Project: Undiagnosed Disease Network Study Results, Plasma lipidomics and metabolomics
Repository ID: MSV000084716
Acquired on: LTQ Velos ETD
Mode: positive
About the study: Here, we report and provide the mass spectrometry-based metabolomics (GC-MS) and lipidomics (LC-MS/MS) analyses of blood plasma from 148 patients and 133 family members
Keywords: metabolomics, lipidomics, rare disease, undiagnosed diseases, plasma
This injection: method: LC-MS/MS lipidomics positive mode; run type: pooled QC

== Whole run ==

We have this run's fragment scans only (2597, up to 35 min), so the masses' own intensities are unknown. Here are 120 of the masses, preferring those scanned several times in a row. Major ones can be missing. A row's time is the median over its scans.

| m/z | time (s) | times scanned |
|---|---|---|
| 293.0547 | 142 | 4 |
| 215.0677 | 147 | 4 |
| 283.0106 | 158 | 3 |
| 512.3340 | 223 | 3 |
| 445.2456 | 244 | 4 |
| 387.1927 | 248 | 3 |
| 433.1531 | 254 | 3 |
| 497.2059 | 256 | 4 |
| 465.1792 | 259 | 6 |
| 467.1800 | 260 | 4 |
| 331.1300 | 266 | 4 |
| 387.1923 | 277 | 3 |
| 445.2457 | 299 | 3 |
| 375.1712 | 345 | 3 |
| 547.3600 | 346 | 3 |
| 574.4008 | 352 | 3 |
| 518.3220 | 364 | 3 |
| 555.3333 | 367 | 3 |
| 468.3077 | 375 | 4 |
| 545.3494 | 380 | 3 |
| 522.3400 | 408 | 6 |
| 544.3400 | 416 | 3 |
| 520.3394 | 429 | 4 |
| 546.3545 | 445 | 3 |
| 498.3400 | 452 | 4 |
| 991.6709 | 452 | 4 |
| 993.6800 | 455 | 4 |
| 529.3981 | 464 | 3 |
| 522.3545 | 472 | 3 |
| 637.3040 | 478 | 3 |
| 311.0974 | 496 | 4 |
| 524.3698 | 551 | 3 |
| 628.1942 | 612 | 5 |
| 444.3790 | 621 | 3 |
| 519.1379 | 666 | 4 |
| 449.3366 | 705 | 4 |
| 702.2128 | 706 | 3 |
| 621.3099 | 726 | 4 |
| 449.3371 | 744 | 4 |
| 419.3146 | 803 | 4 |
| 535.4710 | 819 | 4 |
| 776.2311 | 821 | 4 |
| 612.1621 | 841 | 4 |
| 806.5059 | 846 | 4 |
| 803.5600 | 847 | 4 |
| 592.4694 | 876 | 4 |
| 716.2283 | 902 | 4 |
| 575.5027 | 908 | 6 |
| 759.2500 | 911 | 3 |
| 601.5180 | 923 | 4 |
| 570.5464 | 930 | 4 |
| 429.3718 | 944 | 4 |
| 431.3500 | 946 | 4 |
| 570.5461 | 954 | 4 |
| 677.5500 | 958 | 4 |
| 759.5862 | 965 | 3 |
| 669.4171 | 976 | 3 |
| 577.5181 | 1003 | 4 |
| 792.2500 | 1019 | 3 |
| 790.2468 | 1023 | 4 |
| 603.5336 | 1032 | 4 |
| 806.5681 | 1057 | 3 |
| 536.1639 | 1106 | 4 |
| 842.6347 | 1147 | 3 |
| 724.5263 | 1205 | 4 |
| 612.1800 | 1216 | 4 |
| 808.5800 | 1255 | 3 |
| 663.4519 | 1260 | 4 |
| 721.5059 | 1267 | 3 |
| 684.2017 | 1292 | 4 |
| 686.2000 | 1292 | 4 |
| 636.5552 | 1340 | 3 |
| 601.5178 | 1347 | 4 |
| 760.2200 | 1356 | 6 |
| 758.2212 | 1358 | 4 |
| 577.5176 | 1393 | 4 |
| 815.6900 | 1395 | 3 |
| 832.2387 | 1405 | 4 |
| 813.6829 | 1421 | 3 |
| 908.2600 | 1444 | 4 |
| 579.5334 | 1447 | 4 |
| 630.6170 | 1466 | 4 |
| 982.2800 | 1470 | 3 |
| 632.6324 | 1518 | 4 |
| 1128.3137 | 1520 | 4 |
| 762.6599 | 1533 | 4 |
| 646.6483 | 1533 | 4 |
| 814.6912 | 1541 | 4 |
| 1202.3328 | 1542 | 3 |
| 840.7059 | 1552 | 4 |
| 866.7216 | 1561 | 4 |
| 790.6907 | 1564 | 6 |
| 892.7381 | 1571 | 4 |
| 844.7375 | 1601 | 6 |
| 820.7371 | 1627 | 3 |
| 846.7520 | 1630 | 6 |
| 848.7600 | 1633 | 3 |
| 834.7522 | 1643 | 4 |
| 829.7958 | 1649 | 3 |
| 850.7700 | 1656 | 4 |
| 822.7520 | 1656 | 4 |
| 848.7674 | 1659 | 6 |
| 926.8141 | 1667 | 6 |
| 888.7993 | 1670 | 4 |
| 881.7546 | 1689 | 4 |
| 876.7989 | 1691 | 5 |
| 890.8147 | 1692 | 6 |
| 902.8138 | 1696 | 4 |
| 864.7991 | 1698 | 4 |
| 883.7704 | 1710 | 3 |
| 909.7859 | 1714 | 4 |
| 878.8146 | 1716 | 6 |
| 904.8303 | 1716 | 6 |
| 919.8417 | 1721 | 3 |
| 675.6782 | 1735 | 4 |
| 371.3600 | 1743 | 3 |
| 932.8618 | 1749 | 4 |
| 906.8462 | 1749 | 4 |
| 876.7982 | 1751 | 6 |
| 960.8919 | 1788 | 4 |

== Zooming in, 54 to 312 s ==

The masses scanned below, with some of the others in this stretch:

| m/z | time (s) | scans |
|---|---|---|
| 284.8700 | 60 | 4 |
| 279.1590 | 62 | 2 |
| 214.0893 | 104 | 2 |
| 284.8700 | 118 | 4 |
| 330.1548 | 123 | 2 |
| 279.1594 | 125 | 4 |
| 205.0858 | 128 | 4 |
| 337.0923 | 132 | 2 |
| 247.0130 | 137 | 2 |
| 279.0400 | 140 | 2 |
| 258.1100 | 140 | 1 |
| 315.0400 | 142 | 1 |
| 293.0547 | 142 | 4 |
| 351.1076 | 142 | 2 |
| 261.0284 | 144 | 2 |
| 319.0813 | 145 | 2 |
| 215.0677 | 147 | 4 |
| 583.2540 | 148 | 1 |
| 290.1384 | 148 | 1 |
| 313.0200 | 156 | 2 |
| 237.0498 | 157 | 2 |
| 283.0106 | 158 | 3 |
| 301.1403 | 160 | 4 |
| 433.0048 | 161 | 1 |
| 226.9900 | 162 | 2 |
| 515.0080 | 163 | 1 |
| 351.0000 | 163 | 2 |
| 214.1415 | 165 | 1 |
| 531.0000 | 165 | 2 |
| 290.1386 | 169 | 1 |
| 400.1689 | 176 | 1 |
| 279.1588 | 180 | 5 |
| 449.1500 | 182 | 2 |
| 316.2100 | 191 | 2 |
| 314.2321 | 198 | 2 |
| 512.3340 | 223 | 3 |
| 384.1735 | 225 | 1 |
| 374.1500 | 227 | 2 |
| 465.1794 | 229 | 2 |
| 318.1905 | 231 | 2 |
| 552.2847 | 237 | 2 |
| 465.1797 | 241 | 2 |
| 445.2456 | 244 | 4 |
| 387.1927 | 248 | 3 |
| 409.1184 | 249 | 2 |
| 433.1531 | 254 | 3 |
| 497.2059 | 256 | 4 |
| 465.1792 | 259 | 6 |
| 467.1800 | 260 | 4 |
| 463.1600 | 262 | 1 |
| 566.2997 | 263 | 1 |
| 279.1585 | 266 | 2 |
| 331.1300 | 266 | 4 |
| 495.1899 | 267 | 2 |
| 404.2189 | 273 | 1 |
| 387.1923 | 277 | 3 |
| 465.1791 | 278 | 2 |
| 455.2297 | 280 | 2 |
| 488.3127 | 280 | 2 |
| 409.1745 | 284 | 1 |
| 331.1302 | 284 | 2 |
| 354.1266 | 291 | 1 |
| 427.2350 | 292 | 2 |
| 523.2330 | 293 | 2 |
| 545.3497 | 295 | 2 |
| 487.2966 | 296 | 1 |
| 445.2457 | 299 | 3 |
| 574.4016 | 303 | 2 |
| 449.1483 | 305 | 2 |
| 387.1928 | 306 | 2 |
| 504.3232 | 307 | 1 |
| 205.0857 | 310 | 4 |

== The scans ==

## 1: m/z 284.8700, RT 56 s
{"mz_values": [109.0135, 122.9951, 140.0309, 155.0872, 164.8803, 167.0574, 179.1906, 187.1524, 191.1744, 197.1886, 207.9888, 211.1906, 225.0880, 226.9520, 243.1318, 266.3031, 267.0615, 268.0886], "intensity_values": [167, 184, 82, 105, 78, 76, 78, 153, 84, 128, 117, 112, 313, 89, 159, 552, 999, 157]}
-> Reads as inorganic or metal-containing ion. A better scan would help confirm this. (p = 0.78)

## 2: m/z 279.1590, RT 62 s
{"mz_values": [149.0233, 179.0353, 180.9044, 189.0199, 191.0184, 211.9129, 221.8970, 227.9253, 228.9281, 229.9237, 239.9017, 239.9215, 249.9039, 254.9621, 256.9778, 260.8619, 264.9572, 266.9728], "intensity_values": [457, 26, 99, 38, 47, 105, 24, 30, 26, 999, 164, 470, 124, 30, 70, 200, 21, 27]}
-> Ion formula probably C16H23O4+. Some main peaks are unassigned, so the spectrum may be mixed.

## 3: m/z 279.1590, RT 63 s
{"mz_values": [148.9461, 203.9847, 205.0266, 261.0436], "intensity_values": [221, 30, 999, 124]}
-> Ion formula probably C16H23O4+. A better scan would help confirm this. Some main peaks are unassigned, so the spectrum may be mixed.

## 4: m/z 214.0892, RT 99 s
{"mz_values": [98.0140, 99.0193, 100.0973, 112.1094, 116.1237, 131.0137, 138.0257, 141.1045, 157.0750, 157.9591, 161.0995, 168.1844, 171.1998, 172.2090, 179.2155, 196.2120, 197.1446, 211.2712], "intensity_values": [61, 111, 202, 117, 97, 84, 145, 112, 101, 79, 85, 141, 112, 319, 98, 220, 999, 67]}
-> Ion formula probably C10H16NO2S+. Some main peaks are unassigned, so the spectrum may be mixed.

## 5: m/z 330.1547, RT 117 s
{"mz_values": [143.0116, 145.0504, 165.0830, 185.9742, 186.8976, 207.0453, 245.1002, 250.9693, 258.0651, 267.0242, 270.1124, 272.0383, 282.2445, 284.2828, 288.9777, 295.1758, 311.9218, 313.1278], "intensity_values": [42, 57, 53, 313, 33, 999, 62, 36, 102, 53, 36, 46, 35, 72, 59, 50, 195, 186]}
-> Mass differences fit NH3 to 313.1278. Small ions: 145.0504 C7H5N4+. No confident formula. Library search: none.

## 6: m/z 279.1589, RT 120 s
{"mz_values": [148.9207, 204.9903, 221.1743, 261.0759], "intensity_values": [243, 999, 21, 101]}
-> The ion is C16H23O4+. A better scan would help confirm this. Some main peaks are unassigned, so the spectrum may be mixed.

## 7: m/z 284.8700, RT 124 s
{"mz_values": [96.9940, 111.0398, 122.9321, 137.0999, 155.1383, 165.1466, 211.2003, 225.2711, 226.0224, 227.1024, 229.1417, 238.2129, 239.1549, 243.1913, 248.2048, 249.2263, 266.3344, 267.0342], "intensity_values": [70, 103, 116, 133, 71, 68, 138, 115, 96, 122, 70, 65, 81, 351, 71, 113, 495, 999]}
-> Reads as inorganic or metal-containing ion. A better scan would help confirm this. (p = 0.78)

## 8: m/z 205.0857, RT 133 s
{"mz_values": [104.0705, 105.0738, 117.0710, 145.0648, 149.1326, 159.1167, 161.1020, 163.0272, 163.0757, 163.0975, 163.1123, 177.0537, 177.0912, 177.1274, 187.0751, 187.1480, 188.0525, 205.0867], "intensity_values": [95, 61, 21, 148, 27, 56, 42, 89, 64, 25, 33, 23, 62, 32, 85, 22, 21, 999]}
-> The ion is C12H13O3+.

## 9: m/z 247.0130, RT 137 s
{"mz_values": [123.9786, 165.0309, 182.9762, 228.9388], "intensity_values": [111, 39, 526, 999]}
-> Reads as inorganic or metal-containing ion. (p = 0.65)

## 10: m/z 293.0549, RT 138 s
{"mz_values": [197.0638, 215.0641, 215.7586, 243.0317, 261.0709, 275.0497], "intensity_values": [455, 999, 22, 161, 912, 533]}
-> Reads as inorganic or metal-containing ion. A better scan would help confirm this. (p = 0.78)

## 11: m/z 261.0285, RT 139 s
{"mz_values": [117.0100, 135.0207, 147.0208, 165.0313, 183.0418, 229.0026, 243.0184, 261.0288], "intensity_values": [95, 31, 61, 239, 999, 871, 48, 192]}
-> Reads as metal adduct ion. (p = 0.72)

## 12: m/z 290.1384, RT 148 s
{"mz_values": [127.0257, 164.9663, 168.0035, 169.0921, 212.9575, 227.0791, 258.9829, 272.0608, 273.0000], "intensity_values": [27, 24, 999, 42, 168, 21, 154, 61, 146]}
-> The ion is C16H20NO4+. A better scan would help confirm this. Some main peaks are unassigned, so the spectrum may be mixed.

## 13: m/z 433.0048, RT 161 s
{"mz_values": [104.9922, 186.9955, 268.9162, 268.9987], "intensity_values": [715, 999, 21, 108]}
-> Probably not a sample metabolite as such: salt cluster ion, C10H15O10Na6+. (p = 0.87)

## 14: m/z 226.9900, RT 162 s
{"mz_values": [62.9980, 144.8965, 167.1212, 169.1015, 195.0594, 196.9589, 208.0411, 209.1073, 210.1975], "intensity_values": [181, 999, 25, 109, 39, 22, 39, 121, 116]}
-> Reads as inorganic or metal-containing ion. A better scan would help confirm this. (p = 0.78)

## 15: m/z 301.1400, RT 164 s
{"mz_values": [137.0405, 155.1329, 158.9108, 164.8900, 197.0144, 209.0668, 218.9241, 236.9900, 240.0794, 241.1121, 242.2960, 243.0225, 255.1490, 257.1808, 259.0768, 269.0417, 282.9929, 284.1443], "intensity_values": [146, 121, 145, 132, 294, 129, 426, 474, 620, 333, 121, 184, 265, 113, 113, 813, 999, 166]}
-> Ion formula probably C16H22NaO4+. A better scan would help confirm this. Some main peaks are unassigned, so the spectrum may be mixed.

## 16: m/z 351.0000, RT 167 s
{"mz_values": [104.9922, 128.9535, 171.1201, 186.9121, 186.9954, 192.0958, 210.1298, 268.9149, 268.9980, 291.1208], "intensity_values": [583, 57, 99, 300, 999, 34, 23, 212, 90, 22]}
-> Probably not a sample metabolite as such: salt cluster ion, C8H12O8Na5+. (p = 0.97)

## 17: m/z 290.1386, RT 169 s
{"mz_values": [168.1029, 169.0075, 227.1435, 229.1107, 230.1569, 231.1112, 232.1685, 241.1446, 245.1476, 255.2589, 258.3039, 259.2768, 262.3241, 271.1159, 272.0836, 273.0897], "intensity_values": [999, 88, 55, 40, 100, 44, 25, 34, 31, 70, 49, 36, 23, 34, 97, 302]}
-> Ion formula probably C16H20NO4+. A better scan would help confirm this.

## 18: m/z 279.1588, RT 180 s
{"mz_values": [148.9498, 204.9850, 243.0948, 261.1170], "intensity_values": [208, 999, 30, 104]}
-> The ion is C16H23O4+. A better scan would help confirm this. Some main peaks are unassigned, so the spectrum may be mixed.

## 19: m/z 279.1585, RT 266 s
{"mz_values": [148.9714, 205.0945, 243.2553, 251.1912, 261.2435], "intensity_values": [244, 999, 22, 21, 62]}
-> Ion formula probably C16H23O4+. Some main peaks are unassigned, so the spectrum may be mixed.

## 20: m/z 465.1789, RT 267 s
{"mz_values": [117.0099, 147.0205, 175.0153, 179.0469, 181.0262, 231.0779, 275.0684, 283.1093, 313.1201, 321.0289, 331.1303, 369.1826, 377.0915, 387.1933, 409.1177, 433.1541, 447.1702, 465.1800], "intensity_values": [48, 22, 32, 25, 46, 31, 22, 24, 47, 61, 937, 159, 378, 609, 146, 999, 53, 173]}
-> Mass differences fit CH4O to 433.1541, C4H8 to 409.1177. Formula candidates: C20H35O8P2+, score 0.81. If right, neutral C20H34O8P2, [M+H]+. Assuming C20H35O8P2+: assigned product ions: 447.1702 C20H33O7P2+, 433.1541 C19H31O7P2+, 409.1177 C16H27O8P2+, 377.0915 C15H23O7P2+, 369.1826 C19H30O5P+, 321.0289 C11H15O7P2+, 313.1201 C15H22O5P+, 181.0262 C5H10O5P+. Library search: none.

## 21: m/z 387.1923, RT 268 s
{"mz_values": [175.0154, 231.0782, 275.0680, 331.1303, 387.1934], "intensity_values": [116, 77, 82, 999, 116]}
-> Mass differences fit C4H8 to 331.1303. Formula candidates: C19H32O6P+, score 0.61; C24H28NaO3+, score 0.10. Assuming C19H32O6P+: assigned product ions: 331.1303 C15H24O6P+, 275.0680 C11H16O6P+, 231.0782 C10H16O4P+, 175.0154 C6H8O4P+. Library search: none.

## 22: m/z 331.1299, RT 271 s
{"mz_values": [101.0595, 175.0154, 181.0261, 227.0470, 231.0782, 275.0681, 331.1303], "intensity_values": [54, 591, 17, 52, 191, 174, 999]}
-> Ion formula probably C15H24O6P+. (p = 0.50).
Possible structures for C15H23O6P [M+H]+ (probability):
0.15 CCCCOP(=O)(OCC1(CO)COC1)Oc1ccccc1 (in silico)
0.85 something else
Assigned peaks:
101.0595: C5H9O2+
175.0154: C6H8O4P+ loss of C9H16O2
227.0470: C10H12O4P+ loss of C5H12O2
231.0782: C10H16O4P+ loss of C5H8O2
275.0681: C11H16O6P+ loss of C4H8
331.1303: C15H24O6P+ (precursor)

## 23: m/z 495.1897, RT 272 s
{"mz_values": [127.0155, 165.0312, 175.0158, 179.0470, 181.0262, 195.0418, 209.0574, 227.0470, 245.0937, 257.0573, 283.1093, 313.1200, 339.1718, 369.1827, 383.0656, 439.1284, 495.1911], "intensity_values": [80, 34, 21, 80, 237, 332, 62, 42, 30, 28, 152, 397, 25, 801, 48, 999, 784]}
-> Mass differences fit C4H8 to 439.1284. Formula candidates: C21H37O9P2+, score 0.83. If right, neutral C21H36O9P2, [M+H]+. Assuming C21H37O9P2+: fragment formulas: 439.1284 C17H29O9P2+, 383.0656 C13H21O9P2+, 369.1827 C19H30O5P+, 313.1200 C15H22O5P+, 283.1093 C14H20O4P+, 227.0470 C10H12O4P+, 209.0574 C7H14O5P+, 195.0418 C6H12O5P+, 181.0262 C5H10O5P+, 179.0470 C6H12O4P+, 127.0155 C2H8O4P+. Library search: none.

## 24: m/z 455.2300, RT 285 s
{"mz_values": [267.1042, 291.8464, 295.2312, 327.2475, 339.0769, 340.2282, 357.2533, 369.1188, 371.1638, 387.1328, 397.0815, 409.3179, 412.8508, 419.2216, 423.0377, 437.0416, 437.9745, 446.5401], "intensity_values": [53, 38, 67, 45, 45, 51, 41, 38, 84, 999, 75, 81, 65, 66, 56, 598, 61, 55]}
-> Ion formula probably C25H27N8O+. A better scan would help confirm this. Some main peaks are unassigned, so the spectrum may be mixed.

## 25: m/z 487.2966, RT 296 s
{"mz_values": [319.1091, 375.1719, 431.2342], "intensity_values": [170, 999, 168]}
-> Tentatively CC(C)(C)c1cc2c(c(C(C)(C)C)c1)OP(=O)(O)Oc1c(cc(C(C)(C)C)cc1C(C)(C)C)C2 (C29H43O4P, [M+H]+). (p = 0.53). Class: Organic phosphoric acids and derivatives.
Possible structures for C29H43O4P [M+H]+ (probability):
0.53 CC(C)(C)c1cc2c(c(C(C)(C)C)c1)OP(=O)(O)Oc1c(cc(C(C)(C)C)cc1C(C)(C)C)C2
0.04 CC(C)(C)c1ccc2c(C(C)(C)C)c1Cc1c(C(C)(C)C)ccc(c1C(C)(C)C)OP(=O)(O)O2
0.04 COP1(=O)Oc2c(cc(C(C)(C)C)cc2C(C)(C)C)-c2cc(C(C)(C)C)cc(C(C)(C)C)c2O1
0.04 CC(C)(C)c1cc2c(c(C(C)(C)C)c1)Cc1c(cc(C(C)(C)C)cc1C(C)(C)C)OP(=O)(O)O2
0.35 something else
Assigned peaks:
319.1091: C17H20O4P+ loss of C12H24
375.1719: C21H28O4P+ loss of C8H16
431.2342: C25H36O4P+ loss of C4H8

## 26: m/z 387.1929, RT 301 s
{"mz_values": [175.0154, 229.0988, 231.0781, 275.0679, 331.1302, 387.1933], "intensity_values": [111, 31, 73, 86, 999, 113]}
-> Mass differences fit C4H8 to 331.1302. Formula candidates: C19H32O6P+, score 0.20. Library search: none.

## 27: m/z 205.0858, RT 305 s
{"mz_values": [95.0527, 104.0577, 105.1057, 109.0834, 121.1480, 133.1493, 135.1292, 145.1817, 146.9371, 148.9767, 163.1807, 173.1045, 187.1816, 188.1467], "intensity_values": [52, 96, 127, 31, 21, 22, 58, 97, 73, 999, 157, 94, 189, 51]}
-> Ion formula probably C12H13O3+. A better scan would help confirm this. Some main peaks are unassigned, so the spectrum may be mixed.

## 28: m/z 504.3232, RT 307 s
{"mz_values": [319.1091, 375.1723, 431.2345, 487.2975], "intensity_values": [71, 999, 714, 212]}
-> Ion formula probably C29H47NO4P+. (p = 0.59).
Possible structures for C29H43O4P [M+NH4]+ (probability):
0.47 CC(C)(C)c1cc2c(c(C(C)(C)C)c1)OP(=O)(O)Oc1c(cc(C(C)(C)C)cc1C(C)(C)C)C2
0.53 something else
Assigned peaks:
319.1091: C17H20O4P+ loss of C12H27N
375.1723: C21H28O4P+ loss of C8H19N
431.2345: C25H36O4P+ loss of C4H11N
487.2975: C29H44O4P+ loss of NH3

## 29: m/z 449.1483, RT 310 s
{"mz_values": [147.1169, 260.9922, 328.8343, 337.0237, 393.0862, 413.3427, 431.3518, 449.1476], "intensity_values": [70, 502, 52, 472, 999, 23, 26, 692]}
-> Mass differences fit C4H8 to 393.0862. Small ions: 147.1169 C11H15+. Formula candidates: C19H31O8P2+, score 0.27; C24H27NaO5P+, score 0.10. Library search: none.

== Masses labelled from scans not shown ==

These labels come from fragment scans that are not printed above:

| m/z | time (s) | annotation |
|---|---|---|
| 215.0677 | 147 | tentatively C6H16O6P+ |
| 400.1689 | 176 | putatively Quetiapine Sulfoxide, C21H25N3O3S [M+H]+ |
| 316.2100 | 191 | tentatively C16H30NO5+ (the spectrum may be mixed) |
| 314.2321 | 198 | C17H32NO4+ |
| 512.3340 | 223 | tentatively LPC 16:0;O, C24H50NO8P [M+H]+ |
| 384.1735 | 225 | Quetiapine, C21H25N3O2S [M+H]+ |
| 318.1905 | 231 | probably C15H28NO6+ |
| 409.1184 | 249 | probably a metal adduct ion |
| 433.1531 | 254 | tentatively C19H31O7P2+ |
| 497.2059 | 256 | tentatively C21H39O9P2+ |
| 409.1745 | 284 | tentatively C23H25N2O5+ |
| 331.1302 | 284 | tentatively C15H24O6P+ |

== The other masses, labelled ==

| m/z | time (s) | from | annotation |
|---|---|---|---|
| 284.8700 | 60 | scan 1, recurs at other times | probably an inorganic or metal-containing ion (perhaps background, or a peak's tail) |
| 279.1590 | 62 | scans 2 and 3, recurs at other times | tentatively C16H23O4+ (the spectrum may be mixed) (perhaps background, or a peak's tail) |
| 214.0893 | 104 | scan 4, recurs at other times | tentatively C10H16NO2S+ (the spectrum may be mixed) (perhaps background, or a peak's tail) |
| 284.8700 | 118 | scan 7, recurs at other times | probably an inorganic or metal-containing ion (perhaps background, or a peak's tail) |
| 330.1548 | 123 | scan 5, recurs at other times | no label (perhaps background, or a peak's tail) |
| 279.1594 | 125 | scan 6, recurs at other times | probably C16H23O4+ (the spectrum may be mixed) (perhaps background, or a peak's tail) |
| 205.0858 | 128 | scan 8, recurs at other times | probably C12H13O3+ (perhaps background, or a peak's tail) |
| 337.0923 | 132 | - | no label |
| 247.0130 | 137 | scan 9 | probably an inorganic or metal-containing ion |
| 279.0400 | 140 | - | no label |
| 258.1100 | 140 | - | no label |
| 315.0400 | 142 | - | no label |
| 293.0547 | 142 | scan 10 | probably an inorganic or metal-containing ion |
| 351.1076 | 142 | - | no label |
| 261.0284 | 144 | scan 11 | probably a metal adduct ion |
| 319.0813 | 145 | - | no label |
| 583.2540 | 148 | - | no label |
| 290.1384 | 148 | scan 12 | probably C16H20NO4+ (the spectrum may be mixed) |
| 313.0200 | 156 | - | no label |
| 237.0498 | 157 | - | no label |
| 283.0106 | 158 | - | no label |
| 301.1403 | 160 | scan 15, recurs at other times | tentatively C16H22NaO4+ (the spectrum may be mixed) (perhaps background, or a peak's tail) |
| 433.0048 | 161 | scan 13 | probably a salt cluster ion |
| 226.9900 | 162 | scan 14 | probably an inorganic or metal-containing ion |
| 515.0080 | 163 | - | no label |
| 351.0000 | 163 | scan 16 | probably a salt cluster ion |
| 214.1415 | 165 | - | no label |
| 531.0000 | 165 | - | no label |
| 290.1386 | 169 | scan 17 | tentatively C16H20NO4+ |
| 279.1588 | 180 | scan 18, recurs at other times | probably C16H23O4+ (the spectrum may be mixed) (perhaps background, or a peak's tail) |
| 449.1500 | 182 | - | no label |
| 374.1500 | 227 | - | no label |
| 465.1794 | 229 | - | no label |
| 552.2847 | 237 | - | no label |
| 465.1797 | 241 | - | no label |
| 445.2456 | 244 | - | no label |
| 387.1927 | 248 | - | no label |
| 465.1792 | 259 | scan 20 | no label |
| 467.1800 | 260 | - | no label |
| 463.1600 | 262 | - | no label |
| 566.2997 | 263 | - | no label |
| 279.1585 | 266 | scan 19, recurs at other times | tentatively C16H23O4+ (the spectrum may be mixed) (perhaps background, or a peak's tail) |
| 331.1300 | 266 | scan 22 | tentatively C15H24O6P+ |
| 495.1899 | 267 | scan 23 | no label |
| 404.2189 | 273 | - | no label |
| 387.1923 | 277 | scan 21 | no label |
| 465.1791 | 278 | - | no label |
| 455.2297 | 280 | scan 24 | tentatively C25H27N8O+ (the spectrum may be mixed) |
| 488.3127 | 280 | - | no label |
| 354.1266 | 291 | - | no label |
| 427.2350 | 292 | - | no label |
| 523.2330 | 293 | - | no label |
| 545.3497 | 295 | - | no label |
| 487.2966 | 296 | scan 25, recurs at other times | tentatively CC(C)(C)c1cc2c(c(C(C)(C)C)c1)OP(=O)(O)Oc1c(cc(C(C)(C)C)cc1C(C)(C)C)C2, C29H43O4P [M+H]+, usually a lab contaminant (perhaps background, or a peak's tail) |
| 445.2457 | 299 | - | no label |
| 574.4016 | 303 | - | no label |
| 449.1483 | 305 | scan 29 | no label |
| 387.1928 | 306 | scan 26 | no label |
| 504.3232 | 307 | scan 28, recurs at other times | tentatively C29H47NO4P+ (perhaps background, or a peak's tail) |
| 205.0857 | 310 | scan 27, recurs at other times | tentatively C12H13O3+ (the spectrum may be mixed) (perhaps background, or a peak's tail) |